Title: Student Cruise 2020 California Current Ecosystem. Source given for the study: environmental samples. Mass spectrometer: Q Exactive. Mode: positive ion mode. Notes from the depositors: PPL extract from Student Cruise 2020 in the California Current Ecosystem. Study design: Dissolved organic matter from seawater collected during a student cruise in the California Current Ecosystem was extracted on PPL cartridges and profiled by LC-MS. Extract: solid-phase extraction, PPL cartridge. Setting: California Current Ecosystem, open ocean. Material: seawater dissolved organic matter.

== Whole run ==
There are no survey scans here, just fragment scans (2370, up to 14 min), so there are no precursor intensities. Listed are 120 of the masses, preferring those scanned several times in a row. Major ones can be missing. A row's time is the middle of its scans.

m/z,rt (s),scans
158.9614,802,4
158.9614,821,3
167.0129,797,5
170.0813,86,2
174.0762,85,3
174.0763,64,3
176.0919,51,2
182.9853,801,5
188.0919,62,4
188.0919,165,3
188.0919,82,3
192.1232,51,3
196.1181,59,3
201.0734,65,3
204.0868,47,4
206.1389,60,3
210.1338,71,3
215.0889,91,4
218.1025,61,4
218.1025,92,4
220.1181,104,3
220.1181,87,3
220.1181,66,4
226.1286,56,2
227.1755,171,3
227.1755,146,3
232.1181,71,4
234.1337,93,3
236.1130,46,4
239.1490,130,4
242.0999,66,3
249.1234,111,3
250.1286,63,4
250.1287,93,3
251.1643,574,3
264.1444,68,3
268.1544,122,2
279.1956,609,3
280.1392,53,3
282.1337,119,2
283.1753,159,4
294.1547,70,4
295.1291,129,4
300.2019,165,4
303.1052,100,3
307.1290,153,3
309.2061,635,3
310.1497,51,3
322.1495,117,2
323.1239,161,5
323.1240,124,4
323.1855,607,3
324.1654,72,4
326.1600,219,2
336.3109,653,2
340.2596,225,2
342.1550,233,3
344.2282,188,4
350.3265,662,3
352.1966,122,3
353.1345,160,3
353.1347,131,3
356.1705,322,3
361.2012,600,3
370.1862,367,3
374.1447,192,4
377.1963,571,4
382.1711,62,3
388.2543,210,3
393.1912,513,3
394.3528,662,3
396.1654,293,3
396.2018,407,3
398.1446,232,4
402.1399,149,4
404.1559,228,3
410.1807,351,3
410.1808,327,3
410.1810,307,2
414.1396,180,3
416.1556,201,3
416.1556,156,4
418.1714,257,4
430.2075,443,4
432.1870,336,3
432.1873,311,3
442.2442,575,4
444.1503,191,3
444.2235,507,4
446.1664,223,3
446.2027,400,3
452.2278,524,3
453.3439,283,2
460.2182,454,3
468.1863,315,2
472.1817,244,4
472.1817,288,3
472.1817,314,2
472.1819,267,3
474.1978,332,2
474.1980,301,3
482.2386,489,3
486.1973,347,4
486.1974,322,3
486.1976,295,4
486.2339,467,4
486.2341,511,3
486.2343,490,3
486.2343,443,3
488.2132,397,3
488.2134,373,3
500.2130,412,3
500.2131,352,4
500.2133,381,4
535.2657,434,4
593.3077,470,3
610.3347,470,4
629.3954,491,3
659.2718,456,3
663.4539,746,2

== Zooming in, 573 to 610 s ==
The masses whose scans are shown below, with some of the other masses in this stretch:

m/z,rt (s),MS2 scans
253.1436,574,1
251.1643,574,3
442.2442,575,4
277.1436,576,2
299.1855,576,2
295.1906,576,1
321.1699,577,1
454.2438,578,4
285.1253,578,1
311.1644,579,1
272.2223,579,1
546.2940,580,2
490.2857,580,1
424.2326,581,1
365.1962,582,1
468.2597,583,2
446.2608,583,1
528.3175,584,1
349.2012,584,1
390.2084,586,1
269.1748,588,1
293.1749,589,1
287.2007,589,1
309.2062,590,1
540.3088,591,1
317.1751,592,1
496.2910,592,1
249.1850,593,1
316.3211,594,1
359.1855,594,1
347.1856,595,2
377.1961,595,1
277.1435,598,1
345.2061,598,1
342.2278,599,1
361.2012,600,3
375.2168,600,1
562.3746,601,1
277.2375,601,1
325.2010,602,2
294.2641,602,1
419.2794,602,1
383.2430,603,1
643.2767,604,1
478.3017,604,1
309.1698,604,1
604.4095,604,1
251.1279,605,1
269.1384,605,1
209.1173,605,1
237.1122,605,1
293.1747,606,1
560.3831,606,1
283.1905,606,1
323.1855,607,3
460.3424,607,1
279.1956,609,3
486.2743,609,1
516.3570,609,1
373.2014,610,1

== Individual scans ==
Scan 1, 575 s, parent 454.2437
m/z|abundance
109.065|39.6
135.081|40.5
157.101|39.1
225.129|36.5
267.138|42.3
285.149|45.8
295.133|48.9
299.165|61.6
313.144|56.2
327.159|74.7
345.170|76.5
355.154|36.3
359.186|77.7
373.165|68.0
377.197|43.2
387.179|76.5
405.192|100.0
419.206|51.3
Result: Ion C23H36NO8+, likely [M+NH4]+ of C23H32O8; structure open. (p = 0.98).
Peak formulas, by exact mass: 405.192 = C22H29O7+; 377.197 = C21H29O6+ (loss of C2H7NO2); 359.186 = C21H27O5+; 345.170 = C20H25O5+; 327.159 = C20H23O4+; 225.129 = C16H17O+; 157.101 = C12H13+; 135.081 = C9H11O+; 109.065 = C7H9O+

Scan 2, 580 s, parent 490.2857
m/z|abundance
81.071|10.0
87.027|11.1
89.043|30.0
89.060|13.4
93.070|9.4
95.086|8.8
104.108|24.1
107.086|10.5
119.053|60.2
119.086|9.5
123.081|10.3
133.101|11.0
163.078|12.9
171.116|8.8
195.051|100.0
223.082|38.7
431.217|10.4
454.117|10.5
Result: Fragments with one fitting formula: 133.101 C10H13+, 123.081 C8H11O+, 119.086 C9H11+, 107.086 C8H11+, 104.108 C5H14NO+, 95.086 C7H11+, 93.070 C7H9+, 89.060 C4H9O2+, 81.071 C6H9+. Possible markers: 104.108 (choline). No formula scored well. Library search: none.

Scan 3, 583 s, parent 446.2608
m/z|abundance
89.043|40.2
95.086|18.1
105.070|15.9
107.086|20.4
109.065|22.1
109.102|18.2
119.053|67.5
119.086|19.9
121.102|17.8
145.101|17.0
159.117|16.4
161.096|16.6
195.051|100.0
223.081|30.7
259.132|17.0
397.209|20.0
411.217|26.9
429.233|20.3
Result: Fragments with one fitting formula: 159.117 C12H15+, 145.101 C11H13+, 121.102 C9H13+, 119.086 C9H11+, 109.102 C8H13+, 109.065 C7H9O+, 107.086 C8H11+, 105.070 C8H9+, 95.086 C7H11+. No formula scored well. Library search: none.

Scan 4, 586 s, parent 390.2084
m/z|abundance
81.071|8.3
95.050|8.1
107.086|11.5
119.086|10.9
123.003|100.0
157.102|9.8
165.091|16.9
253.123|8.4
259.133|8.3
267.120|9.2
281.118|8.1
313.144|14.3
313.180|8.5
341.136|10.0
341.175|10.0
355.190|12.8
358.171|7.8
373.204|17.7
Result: Fragments with one fitting formula: 157.102 C12H13+, 119.086 C9H11+, 107.086 C8H11+, 95.050 C6H7O+, 81.071 C6H9+. No formula scored well. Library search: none.

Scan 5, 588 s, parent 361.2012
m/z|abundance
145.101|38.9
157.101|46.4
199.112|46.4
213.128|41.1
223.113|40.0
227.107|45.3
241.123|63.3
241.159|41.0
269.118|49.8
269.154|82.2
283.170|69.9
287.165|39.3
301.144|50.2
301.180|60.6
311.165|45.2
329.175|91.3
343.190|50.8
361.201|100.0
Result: Ion formula C21H29O5+; adduct and structure open. (p = 1.00).
Peak formulas, by exact mass: 361.201 = C21H29O5+ (precursor); 329.175 = C20H25O4+ (loss of CH4O); 311.165 = C20H23O3+; 301.180 = C19H25O3+ (loss of C2H4O2); 301.144 = C18H21O4+ (loss of C3H8O); 287.165 = C18H23O3+ (loss of C3H6O2); 283.170 = C19H23O2+ (loss of C2H6O3); 269.154 = C18H21O2+ (loss of C3H8O3); 241.159 = C17H21O+; 241.123 = C16H17O2+; 227.107 = C15H15O2+; 213.128 = C15H17O+; 199.112 = C14H15O+; 157.101 = C12H13+; 145.101 = C11H13+

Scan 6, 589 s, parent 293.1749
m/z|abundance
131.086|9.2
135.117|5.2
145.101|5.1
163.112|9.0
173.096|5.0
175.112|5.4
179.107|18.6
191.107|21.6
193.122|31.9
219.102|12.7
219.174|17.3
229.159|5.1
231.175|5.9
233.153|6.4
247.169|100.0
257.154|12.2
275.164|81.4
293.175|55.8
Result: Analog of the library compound (CC(C(=O)O)=C1CCC2(C)CCC(=O)C(C)C2C1=O); mass difference +28.0313, +C2H4. So [M+H]+ of C17H24O4. The link is tentative.
Peak formulas, by exact mass: 293.175 = C17H25O4+ (precursor); 275.164 = C17H23O3+ (loss of H2O); 257.154 = C17H21O2+ (loss of 2 H2O); 247.169 = C16H23O2+ (loss of CH2O2); 229.159 = C16H21O+ (loss of CH2O2 + H2O); 219.174 = C15H23O+ (loss of C2H2O3); 191.107 = C12H15O2+; 179.107 = C11H15O2+; 175.112 = C12H15O+; 173.096 = C12H13O+; 163.112 = C11H15O+; 145.101 = C11H13+; 135.117 = C10H15+; 131.086 = C10H11+

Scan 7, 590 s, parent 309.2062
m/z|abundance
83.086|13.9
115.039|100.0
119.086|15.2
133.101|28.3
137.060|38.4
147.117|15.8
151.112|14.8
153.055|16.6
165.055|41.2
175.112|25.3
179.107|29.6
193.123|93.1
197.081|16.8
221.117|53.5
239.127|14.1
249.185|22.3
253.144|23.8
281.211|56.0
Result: Ion formula C18H29O4+; adduct and structure open. (p = 1.00).
Peak formulas, by exact mass: 281.211 = C17H29O3+ (loss of CO); 253.144 = C14H21O4+ (loss of C4H8); 249.185 = C16H25O2+ (loss of C2H4O2); 221.117 = C13H17O3+ (loss of C5H12O); 197.081 = C10H13O4+; 193.123 = C12H17O2+; 179.107 = C11H15O2+; 175.112 = C12H15O+; 165.055 = C9H9O3+; 153.055 = C8H9O3+; 151.112 = C10H15O+; 147.117 = C11H15+; 137.060 = C8H9O2+; 133.101 = C10H13+; 119.086 = C9H11+; 115.039 = C5H7O3+; 83.086 = C6H11+

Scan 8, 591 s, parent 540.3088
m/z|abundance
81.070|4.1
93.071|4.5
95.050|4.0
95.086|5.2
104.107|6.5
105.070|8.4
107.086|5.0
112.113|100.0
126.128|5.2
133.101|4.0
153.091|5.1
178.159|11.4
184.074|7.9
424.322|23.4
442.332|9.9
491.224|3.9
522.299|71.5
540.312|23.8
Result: Candidate ion formulas, none certain: C28H47NO7P+ 0.79; C33H43NNaO4+ 0.12. Top candidate: [M+H]+ of C28H46NO7P. Under C28H47NO7P+: peaks explained: 522.299 C28H45NO6P+, 442.332 C28H44NO3+, 184.074 C5H15NO4P+, 178.159 C12H20N+, 153.091 C9H13O2+, 126.128 C8H16N+, 112.113 C7H14N+, 107.086 C8H11+, 105.070 C8H9+, 104.107 C5H14NO+, 95.086 C7H11+, 93.071 C7H9+, 81.070 C6H9+. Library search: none.

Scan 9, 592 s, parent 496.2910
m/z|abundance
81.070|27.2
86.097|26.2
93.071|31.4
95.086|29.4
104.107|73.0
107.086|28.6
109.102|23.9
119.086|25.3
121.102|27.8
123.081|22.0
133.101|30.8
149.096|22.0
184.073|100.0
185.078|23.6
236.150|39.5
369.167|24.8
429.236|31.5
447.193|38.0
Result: Candidate ion formulas, none certain: C26H42NO8+ 0.67. Under C26H42NO8+: peaks explained: 236.150 C10H22NO5+, 149.096 C10H13O+, 133.101 C10H13+, 123.081 C8H11O+, 121.102 C9H13+, 119.086 C9H11+, 109.102 C8H13+, 107.086 C8H11+, 104.107 C5H14NO+, 95.086 C7H11+, 93.071 C7H9+, 86.097 C5H12N+, 81.070 C6H9+. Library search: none.

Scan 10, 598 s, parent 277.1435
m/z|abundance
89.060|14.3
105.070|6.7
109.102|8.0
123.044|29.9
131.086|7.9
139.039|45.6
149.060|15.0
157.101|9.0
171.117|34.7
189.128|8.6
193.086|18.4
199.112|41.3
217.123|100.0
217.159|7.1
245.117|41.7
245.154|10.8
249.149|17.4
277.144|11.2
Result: Ion formula C16H21O4+; adduct and structure open. (p = 1.00).
Peak formulas, by exact mass: 277.144 = C16H21O4+ (precursor); 249.149 = C15H21O3+ (loss of CO); 245.117 = C15H17O3+ (loss of CH4O); 217.123 = C14H17O2+ (loss of C2H4O2); 199.112 = C14H15O+ (loss of C2H6O3); 193.086 = C11H13O3+ (loss of C5H8O); 189.128 = C13H17O+ (loss of C3H4O3); 171.117 = C13H15+; 157.101 = C12H13+; 149.060 = C9H9O2+; 139.039 = C7H7O3+; 131.086 = C10H11+; 123.044 = C7H7O2+; 109.102 = C8H13+; 105.070 = C8H9+

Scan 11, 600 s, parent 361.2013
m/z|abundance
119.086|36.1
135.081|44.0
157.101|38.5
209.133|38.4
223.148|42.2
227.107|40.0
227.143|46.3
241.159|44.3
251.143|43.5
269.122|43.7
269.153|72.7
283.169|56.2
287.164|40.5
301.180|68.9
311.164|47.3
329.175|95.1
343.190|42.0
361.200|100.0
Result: Ion formula C21H29O5+; adduct and structure open. (p = 1.00).
Peak formulas, by exact mass: 361.200 = C21H29O5+ (precursor); 329.175 = C20H25O4+ (loss of CH4O); 311.164 = C20H23O3+; 301.180 = C19H25O3+ (loss of C2H4O2); 283.169 = C19H23O2+ (loss of C2H6O3); 251.143 = C18H19O+; 241.159 = C17H21O+; 227.143 = C16H19O+; 227.107 = C15H15O2+; 223.148 = C17H19+; 209.133 = C16H17+; 157.101 = C12H13+; 135.081 = C9H11O+; 119.086 = C9H11+

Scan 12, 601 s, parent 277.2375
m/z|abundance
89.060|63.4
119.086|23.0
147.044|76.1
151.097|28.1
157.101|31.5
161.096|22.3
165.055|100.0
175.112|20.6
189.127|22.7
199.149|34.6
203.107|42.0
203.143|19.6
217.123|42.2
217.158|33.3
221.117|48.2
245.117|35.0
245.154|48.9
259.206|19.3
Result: Ion formula C15H33O4+; adduct and structure open. This scan alone may not settle the call. Some main peaks are unassigned, so the spectrum may be mixed.

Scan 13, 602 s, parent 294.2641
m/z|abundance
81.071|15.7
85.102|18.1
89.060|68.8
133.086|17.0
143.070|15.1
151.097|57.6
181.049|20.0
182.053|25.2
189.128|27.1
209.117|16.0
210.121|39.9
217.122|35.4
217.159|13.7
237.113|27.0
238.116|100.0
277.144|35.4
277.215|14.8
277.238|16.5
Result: Ion formula C15H36NO4+; adduct and structure open. This scan alone may not settle the call. Some main peaks are unassigned, so the spectrum may be mixed.

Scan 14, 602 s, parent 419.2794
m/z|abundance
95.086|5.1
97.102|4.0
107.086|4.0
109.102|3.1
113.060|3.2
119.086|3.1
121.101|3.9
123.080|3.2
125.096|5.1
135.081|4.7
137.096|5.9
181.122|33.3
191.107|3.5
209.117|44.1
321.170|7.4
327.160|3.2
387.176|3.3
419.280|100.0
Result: [M+H]+ of C25H38O5; probably smenopyrone, CCc1oc(C(C)C(O)C(C)C2=C(C)C(=O)C(C)C(C(C)CC)O2)c(C)c(=O)c1C or a near isomer. (p = 0.76). Likely class: Prenol lipids.
Candidates for C25H38O5 [M+H]+, with the chance of each: 39% smenopyrone, CCc1oc(C(C)C(O)C(C)C2=C(C)C(=O)C(C)C(C(C)CC)O2)c(C)c(=O)c1C; 61% none of these
Peak formulas, by exact mass: 419.280 = C25H39O5+ (precursor); 321.170 = C18H25O5+ (loss of C7H14); 209.117 = C12H17O3+; 191.107 = C12H15O2+; 181.122 = C11H17O2+; 137.096 = C9H13O+; 135.081 = C9H11O+; 125.096 = C8H13O+; 123.080 = C8H11O+; 121.101 = C9H13+; 119.086 = C9H11+; 113.060 = C6H9O2+; 109.102 = C8H13+; 107.086 = C8H11+; 97.102 = C7H13+; 95.086 = C7H11+

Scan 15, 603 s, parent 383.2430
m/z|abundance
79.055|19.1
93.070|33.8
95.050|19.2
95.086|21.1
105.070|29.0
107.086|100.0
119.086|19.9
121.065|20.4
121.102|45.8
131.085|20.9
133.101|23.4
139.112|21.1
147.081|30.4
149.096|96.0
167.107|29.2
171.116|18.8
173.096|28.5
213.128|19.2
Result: Ion C21H35O6+, likely [M+H]+ of C21H34O6; structure open. (p = 0.71).
Peak formulas, by exact mass: 173.096 = C12H13O+; 167.107 = C10H15O2+; 149.096 = C10H13O+; 147.081 = C10H11O+; 139.112 = C9H15O+; 133.101 = C10H13+; 131.085 = C10H11+; 121.102 = C9H13+; 121.065 = C8H9O+; 119.086 = C9H11+; 107.086 = C8H11+; 105.070 = C8H9+; 95.086 = C7H11+; 95.050 = C6H7O+; 93.070 = C7H9+; 79.055 = C6H7+

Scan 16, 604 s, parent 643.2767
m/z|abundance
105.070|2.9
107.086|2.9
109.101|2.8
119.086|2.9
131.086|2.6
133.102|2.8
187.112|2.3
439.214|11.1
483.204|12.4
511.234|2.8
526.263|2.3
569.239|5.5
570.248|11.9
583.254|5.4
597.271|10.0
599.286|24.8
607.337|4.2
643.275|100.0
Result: Fragments with one fitting formula: 133.102 C10H13+, 131.086 C10H11+, 119.086 C9H11+, 109.101 C8H13+, 107.086 C8H11+, 105.070 C8H9+. Candidate ion formulas, none certain: C34H43O12+ 0.34. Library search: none.

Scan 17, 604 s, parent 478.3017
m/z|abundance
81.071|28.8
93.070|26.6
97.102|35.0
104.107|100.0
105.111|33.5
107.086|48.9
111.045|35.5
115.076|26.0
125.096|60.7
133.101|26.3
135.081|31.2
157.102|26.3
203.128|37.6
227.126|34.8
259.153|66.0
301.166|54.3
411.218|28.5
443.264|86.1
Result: Best ion formula, uncertain: C23H44NO9+. (p = 0.53).
Peak formulas, by exact mass: 443.264 = C23H39O8+ (loss of H2O + NH3); 301.166 = C15H25O6+; 203.128 = C10H19O4+; 157.102 = C12H13+; 135.081 = C9H11O+; 133.101 = C10H13+; 125.096 = C8H13O+; 115.076 = C6H11O2+; 111.045 = C6H7O2+; 107.086 = C8H11+; 104.107 = C5H14NO+; 97.102 = C7H13+; 93.070 = C7H9+; 81.071 = C6H9+

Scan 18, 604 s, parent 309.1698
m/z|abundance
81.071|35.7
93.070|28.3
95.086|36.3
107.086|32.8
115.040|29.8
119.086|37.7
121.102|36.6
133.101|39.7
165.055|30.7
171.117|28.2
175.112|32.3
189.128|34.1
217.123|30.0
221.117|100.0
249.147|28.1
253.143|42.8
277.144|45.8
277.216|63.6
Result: Ion formula C17H25O5+; adduct and structure open. (p = 0.93).
Peak formulas, by exact mass: 277.144 = C16H21O4+ (loss of CH4O); 217.123 = C14H17O2+ (loss of C3H8O3); 189.128 = C13H17O+; 175.112 = C12H15O+; 171.117 = C13H15+; 165.055 = C9H9O3+; 133.101 = C10H13+; 121.102 = C9H13+; 119.086 = C9H11+; 115.040 = C5H7O3+; 107.086 = C8H11+; 95.086 = C7H11+; 93.070 = C7H9+; 81.071 = C6H9+

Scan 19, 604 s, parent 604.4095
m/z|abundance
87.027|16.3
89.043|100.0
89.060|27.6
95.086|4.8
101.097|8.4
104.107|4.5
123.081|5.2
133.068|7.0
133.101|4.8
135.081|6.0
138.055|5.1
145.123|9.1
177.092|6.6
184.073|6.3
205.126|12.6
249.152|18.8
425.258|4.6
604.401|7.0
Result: Fragments with one fitting formula: 145.123 C8H17O2+, 138.055 C7H8NO2+, 135.081 C9H11O+, 123.081 C8H11O+, 101.097 C6H13O+, 89.060 C4H9O2+. Possible markers: 89.060 (polyethylene glycol unit). No formula scored well. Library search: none.

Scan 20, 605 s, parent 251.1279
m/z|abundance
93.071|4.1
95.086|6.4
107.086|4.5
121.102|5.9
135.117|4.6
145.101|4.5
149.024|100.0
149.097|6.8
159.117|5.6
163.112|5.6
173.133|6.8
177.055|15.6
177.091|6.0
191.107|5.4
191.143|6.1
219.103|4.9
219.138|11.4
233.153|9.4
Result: Ion C14H19O4+, likely [M+H]+ of C14H18O4; structure open. (p = 0.93).
Peak formulas, by exact mass: 219.103 = C13H15O3+ (loss of CH4O); 191.107 = C12H15O2+ (loss of C2H4O2); 177.091 = C11H13O2+ (loss of C3H6O2); 177.055 = C10H9O3+ (loss of C4H10O); 173.133 = C13H17+ (loss of CH2O4); 163.112 = C11H15O+ (loss of C3H4O3); 159.117 = C12H15+ (loss of C2H4O4); 149.097 = C10H13O+; 149.024 = C8H5O3+; 145.101 = C11H13+; 135.117 = C10H15+; 121.102 = C9H13+; 107.086 = C8H11+; 95.086 = C7H11+; 93.071 = C7H9+

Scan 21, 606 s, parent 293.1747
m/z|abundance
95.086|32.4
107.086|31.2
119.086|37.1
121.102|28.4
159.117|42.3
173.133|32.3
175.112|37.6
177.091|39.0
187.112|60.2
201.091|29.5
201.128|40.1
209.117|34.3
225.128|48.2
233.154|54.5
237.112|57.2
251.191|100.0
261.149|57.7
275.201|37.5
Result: Ion C17H25O4+, likely [M+H]+ of C17H24O4; structure open. (p = 0.75).
Peak formulas, by exact mass: 261.149 = C16H21O3+ (loss of CH4O); 237.112 = C13H17O4+ (loss of C4H8); 233.154 = C15H21O2+ (loss of C2H4O2); 225.128 = C16H17O+; 201.128 = C14H17O+ (loss of C3H8O3); 187.112 = C13H15O+; 177.091 = C11H13O2+; 175.112 = C12H15O+; 173.133 = C13H17+; 159.117 = C12H15+; 121.102 = C9H13+; 119.086 = C9H11+; 107.086 = C8H11+; 95.086 = C7H11+

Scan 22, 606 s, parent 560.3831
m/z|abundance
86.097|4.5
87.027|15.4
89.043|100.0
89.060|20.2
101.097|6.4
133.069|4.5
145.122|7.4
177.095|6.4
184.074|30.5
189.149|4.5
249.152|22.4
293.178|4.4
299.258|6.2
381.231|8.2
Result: Fragments with one fitting formula: 145.122 C8H17O2+, 101.097 C6H13O+, 89.060 C4H9O2+. Possible markers: 89.060 (polyethylene glycol unit). No formula scored well. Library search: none.

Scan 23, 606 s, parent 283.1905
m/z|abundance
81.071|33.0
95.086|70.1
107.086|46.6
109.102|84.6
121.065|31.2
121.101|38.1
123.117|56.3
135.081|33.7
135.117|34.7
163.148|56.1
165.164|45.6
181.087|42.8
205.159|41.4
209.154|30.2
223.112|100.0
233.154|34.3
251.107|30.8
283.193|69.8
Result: Ion C16H27O4+, likely [M+H]+ of C16H26O4; structure open. (p = 0.87).
Peak formulas, by exact mass: 283.193 = C16H27O4+ (precursor); 233.154 = C15H21O2+; 209.154 = C13H21O2+ (loss of C3H6O2); 205.159 = C14H21O+ (loss of C2H6O3); 181.087 = C10H13O3+; 165.164 = C12H21+; 163.148 = C12H19+; 135.117 = C10H15+; 135.081 = C9H11O+; 123.117 = C9H15+; 121.101 = C9H13+; 121.065 = C8H9O+; 109.102 = C8H13+; 107.086 = C8H11+; 95.086 = C7H11+; 81.071 = C6H9+

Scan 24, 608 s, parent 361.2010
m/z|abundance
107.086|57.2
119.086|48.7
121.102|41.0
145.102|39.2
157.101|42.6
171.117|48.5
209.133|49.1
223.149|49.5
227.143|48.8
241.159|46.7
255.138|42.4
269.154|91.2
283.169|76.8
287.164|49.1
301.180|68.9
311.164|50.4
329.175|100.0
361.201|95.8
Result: Ion formula C21H29O5+; adduct and structure open. (p = 1.00).
Peak formulas, by exact mass: 361.201 = C21H29O5+ (precursor); 311.164 = C20H23O3+; 301.180 = C19H25O3+ (loss of C2H4O2); 287.164 = C18H23O3+ (loss of C3H6O2); 269.154 = C18H21O2+ (loss of C3H8O3); 255.138 = C17H19O2+; 241.159 = C17H21O+; 227.143 = C16H19O+; 223.149 = C17H19+; 209.133 = C16H17+; 171.117 = C13H15+; 157.101 = C12H13+; 145.102 = C11H13+; 121.102 = C9H13+; 119.086 = C9H11+; 107.086 = C8H11+

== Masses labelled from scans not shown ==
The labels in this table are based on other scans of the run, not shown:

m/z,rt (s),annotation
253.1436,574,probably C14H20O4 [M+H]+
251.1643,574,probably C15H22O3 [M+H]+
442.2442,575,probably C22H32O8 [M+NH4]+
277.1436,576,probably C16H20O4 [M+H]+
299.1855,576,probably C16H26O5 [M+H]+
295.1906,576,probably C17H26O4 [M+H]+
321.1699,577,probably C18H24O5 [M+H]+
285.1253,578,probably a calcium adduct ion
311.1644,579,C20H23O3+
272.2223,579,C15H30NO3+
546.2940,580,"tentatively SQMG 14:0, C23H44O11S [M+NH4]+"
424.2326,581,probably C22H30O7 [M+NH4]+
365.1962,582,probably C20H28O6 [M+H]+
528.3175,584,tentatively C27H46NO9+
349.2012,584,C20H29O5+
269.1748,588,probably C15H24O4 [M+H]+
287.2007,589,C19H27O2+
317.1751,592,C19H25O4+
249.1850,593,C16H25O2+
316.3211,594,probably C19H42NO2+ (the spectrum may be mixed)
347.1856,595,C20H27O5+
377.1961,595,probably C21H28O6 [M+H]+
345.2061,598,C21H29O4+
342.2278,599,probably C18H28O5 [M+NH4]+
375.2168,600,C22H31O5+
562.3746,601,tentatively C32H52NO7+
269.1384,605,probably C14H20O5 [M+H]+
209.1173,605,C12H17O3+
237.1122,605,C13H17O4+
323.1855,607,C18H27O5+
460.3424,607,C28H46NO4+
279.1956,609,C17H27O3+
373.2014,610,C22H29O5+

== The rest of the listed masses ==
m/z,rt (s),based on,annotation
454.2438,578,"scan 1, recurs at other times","probably C23H32O8 [M+NH4]+ (perhaps background, or a peak's tail)"
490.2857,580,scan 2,unknown
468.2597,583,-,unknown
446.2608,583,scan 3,unknown
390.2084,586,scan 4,unknown
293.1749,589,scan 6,probably C17H24O4 [M+H]+
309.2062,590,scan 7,C18H29O4+
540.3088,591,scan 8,unknown
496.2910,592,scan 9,unknown
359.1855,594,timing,probably [M+H-H2O]+ of the molecule that gives 377.1961 (C21H28O6)
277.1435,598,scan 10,C16H21O4+
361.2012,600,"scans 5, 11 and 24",C21H29O5+
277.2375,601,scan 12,probably C15H33O4+ (the spectrum may be mixed)
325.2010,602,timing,probably [M+H]+ of the molecule that gives 342.2278 (C18H28O5)
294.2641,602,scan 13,probably C15H36NO4+ (the spectrum may be mixed)
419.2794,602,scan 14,"likely smenopyrone or an isomer, C25H38O5 [M+H]+"
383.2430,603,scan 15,probably C21H34O6 [M+H]+
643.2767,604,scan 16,unknown
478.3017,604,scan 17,tentatively C23H44NO9+
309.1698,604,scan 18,C17H25O5+
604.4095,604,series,"probably an ethoxylated polymer, in a series 44.026 Da apart in neutral mass"
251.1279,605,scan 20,probably C14H18O4 [M+H]+
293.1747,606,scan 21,probably C17H24O4 [M+H]+
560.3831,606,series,"probably an ethoxylated polymer, in a series 44.026 Da apart in neutral mass"
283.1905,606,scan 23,probably C16H26O4 [M+H]+
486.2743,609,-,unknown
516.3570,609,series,"probably an ethoxylated polymer, in a series 44.026 Da apart in neutral mass"

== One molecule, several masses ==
- At 595 s, 2 masses probably come from one molecule, C21H28O6: 377.1961 [M+H]+ and 359.1855 [M+H-H2O]+.
- At 599 s, 2 masses probably come from one molecule, C18H28O5: 342.2278 [M+NH4]+ and 325.2010 [M+H]+.